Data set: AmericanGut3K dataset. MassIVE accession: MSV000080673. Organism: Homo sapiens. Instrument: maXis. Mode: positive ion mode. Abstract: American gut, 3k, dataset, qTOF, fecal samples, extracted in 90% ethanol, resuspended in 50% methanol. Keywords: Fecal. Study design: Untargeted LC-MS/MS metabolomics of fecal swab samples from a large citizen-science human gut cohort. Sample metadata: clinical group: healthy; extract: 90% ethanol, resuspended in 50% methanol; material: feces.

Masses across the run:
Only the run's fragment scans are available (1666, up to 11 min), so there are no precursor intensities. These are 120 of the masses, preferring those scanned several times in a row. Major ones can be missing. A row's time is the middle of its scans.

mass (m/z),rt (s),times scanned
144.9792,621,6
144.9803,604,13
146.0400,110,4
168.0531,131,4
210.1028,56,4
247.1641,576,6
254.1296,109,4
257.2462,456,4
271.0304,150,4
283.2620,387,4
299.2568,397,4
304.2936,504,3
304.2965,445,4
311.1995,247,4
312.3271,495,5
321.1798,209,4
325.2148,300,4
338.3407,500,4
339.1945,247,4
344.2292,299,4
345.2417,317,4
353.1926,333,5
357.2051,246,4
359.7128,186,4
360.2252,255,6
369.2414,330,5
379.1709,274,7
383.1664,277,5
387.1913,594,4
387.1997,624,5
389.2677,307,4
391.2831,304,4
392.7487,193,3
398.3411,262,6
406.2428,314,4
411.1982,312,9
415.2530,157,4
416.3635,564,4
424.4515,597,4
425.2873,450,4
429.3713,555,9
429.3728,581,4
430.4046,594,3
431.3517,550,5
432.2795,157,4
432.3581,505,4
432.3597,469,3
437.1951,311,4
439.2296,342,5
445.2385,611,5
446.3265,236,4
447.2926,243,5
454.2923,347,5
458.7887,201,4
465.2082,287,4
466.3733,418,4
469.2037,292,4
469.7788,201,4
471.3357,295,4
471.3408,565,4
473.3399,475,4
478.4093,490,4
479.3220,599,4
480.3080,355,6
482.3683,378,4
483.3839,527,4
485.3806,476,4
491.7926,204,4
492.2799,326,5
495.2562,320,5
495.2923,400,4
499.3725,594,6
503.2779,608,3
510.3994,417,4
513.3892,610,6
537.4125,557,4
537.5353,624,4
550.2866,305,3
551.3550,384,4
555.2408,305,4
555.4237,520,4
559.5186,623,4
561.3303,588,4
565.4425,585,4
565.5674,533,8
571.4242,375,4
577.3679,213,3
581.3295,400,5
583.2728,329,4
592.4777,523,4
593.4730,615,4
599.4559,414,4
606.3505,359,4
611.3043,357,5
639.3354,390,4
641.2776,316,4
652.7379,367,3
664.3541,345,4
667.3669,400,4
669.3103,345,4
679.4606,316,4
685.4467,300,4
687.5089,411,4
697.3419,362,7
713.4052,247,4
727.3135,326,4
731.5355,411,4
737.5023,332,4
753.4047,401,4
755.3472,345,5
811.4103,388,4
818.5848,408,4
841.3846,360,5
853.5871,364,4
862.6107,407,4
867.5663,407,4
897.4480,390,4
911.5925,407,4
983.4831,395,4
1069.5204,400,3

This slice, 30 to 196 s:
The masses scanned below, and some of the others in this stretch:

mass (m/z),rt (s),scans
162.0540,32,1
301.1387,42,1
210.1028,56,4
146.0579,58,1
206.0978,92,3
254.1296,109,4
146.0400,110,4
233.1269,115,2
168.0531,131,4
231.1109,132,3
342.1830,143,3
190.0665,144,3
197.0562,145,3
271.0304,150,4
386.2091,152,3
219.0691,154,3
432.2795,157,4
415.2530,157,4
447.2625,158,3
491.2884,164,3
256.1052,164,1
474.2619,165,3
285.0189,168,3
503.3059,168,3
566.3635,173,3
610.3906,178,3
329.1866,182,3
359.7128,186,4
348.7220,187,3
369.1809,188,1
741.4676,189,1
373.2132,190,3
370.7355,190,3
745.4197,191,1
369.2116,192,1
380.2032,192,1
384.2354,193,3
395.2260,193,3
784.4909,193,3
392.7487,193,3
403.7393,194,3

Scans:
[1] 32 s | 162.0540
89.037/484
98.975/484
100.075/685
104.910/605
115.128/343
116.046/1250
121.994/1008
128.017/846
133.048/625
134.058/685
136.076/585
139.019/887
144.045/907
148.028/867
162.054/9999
Ion formula C9H8NO2+; adduct and structure open. A better scan would help confirm this.

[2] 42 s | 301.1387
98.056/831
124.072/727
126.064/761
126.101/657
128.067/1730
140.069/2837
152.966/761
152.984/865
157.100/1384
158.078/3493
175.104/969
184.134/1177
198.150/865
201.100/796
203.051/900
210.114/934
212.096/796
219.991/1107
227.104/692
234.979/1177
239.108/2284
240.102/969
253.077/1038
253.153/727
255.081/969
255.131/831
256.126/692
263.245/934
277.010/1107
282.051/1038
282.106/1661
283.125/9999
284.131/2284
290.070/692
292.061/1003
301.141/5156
Tentative composition C13H21N2O6+.

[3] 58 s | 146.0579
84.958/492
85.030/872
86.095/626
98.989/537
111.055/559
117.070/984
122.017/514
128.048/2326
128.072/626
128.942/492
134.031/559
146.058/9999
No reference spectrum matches. Formula: undetermined. Small ions: 128.048 C9H6N+.

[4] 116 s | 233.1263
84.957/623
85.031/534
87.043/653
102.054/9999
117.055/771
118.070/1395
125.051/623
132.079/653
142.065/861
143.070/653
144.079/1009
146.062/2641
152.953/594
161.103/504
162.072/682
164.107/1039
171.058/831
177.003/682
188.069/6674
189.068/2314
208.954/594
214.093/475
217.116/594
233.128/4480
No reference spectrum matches. Formula: undetermined. Precursor loses C2H7N to 188.069. Small ions: 164.107 C10H14NO+, 142.065 C10H8N+, 87.043 C4H7O2+.

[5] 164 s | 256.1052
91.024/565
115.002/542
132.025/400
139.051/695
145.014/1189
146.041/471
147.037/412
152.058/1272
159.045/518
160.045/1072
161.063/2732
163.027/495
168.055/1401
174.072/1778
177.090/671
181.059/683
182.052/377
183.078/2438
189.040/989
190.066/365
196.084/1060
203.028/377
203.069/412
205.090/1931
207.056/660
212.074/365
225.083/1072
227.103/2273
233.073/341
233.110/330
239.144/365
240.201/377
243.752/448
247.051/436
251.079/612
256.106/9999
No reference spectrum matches. Formula: undetermined. Precursor loses C2H4O2 to 196.084.

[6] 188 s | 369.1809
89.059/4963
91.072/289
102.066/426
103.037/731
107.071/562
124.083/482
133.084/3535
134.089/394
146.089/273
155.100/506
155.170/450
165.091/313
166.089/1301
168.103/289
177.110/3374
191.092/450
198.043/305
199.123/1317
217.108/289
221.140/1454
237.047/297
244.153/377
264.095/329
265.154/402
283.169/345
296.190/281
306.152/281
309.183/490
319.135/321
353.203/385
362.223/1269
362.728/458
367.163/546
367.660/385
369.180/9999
Ion formula C21H25N2O4+; adduct and structure open. A better scan would help confirm this.

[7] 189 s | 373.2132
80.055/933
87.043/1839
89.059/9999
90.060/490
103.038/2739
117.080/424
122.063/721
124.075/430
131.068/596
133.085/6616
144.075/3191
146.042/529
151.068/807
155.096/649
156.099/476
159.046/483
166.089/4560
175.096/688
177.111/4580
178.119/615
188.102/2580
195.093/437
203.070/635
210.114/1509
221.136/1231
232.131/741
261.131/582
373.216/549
Reads as magnesium adduct ion (MgC11H33N4O8+). Estimated probability 0.58.

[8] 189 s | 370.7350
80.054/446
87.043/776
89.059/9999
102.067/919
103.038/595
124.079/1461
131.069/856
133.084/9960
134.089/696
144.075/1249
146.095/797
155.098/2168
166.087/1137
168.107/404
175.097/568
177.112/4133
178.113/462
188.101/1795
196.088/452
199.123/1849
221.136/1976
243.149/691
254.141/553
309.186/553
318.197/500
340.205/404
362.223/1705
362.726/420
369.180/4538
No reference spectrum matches. Formula: undetermined. Small ions: 144.075 C5H10N3O2+, 89.059 C4H9O2+, 87.043 C4H7O2+. Possible markers: 89.059 (polyethylene glycol unit).

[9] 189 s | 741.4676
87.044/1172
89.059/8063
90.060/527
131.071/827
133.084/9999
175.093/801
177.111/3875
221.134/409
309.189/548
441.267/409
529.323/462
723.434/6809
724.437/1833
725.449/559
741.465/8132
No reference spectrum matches. Formula: undetermined. Small ions: 131.071 C6H11O3+, 89.059 C4H9O2+, 87.044 C4H7O2+. Possible markers: 89.059 (polyethylene glycol unit).

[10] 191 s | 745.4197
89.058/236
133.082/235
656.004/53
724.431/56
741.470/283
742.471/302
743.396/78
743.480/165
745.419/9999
Tentative composition C32H66NaO17+. A better scan would help confirm this.

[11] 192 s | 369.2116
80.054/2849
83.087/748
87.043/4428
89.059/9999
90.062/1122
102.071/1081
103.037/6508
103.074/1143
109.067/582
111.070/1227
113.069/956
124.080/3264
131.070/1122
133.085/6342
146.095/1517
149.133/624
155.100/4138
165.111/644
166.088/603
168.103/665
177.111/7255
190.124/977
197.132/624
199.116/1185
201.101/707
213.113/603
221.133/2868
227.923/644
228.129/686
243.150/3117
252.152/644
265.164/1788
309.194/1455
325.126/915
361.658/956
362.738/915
Reads as magnesium adduct ion (MgC15H36NO5Cl+). Estimated probability 0.52.

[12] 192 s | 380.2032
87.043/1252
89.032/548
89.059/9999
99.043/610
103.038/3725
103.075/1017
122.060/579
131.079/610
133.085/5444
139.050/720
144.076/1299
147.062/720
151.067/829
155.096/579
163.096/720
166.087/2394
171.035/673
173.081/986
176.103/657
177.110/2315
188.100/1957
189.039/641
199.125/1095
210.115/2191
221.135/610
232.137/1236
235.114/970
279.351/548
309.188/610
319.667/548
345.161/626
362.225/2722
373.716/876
Reads as magnesium adduct ion (MgC17H30N3O5+). Estimated probability 0.62.

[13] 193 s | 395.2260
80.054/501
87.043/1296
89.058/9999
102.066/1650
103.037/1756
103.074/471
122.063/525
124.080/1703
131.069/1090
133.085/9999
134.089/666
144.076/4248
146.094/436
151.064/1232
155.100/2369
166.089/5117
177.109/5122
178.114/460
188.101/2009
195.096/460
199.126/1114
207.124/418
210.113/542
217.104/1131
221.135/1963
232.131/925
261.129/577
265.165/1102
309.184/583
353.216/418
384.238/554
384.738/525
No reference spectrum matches. Formula: undetermined. Small ions: 144.076 C5H10N3O2+, 102.066 C3H8N3O+, 87.043 C4H7O2+.

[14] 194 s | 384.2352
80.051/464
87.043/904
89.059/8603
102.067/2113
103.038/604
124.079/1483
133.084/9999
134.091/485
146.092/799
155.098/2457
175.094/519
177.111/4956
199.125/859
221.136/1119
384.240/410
Tentative composition C20H34NO6+. A better scan would help confirm this. Estimated probability 0.76.
Peak formulas, by exact mass: m/z 87.043 C4H7O2+; m/z 89.059 C4H9O2+; m/z 103.038 C4H7O3+; m/z 177.111 C8H17O4+; m/z 384.240 C20H34NO6+ precursor

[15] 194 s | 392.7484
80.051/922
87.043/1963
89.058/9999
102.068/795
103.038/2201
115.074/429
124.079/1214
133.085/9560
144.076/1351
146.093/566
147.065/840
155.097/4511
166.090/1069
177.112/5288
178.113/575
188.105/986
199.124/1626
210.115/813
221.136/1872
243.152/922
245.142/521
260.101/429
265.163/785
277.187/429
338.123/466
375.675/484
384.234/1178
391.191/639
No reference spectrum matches. Formula: undetermined. Small ions: 144.076 C5H10N3O2+, 103.038 C4H7O3+, 87.043 C4H7O2+.

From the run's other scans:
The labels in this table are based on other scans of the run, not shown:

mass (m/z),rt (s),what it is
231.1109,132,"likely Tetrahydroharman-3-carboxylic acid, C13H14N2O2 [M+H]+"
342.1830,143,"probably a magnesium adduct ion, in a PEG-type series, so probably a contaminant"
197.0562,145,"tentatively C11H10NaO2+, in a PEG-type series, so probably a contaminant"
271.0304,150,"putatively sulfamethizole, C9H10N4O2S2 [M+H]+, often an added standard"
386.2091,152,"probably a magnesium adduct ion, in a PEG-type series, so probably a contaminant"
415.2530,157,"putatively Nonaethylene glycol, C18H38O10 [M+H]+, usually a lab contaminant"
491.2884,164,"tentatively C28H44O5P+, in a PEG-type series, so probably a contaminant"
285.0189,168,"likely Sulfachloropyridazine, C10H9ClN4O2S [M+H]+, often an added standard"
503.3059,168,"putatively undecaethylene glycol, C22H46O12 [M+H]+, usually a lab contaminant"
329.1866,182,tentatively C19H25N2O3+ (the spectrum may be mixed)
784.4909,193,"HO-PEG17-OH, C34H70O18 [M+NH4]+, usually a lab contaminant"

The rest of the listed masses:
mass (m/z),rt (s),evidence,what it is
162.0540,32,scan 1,probably C9H8NO2+
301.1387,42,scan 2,tentatively C13H21N2O6+
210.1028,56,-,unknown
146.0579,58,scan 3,unknown
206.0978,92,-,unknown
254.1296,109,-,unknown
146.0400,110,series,"likely a PEG-type polymer or detergent, in a series with steps of C2H4O"
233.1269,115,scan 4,unknown
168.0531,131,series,"likely a PEG-type polymer or detergent, in a series with steps of C2H4O"
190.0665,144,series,"likely a PEG-type polymer or detergent, in a series with steps of C2H4O"
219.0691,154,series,"likely a PEG-type polymer or detergent, in a series with steps of C2H4O"
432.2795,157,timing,"probably [M+NH4]+ of the molecule that gives 415.2530 (putatively Nonaethylene glycol), usually a lab contaminant"
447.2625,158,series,"likely a PEG-type polymer or detergent, in a series with steps of C2H4O"
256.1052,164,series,"likely a PEG-type polymer or detergent, in a series with steps of C2H4O"
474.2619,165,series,"likely a PEG-type polymer or detergent, in a series with steps of C2H4O"
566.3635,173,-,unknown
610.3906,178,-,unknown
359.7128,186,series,"likely a PEG-type polymer or detergent, in a series with steps of C2H4O"
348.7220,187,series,"likely a PEG-type polymer or detergent, in a series with steps of C2H4O"
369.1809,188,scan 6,probably C21H25N2O4+
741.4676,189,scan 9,unknown
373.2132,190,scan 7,probably a magnesium adduct ion
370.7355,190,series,"likely a PEG-type polymer or detergent, in a series with steps of C2H4O"
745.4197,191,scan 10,tentatively C32H66NaO17+
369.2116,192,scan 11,probably a magnesium adduct ion
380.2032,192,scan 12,probably a magnesium adduct ion
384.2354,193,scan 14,tentatively C20H34NO6+
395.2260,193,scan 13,unknown
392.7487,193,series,"likely a PEG-type polymer or detergent, in a series with steps of C2H4O"
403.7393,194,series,"likely a PEG-type polymer or detergent, in a series with steps of C2H4O"

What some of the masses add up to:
- At 157 s, 2 masses probably come from one molecule, putatively Nonaethylene glycol (C18H38O10), usually a lab contaminant: 415.2530 [M+H]+ and 432.2795 [M+NH4]+.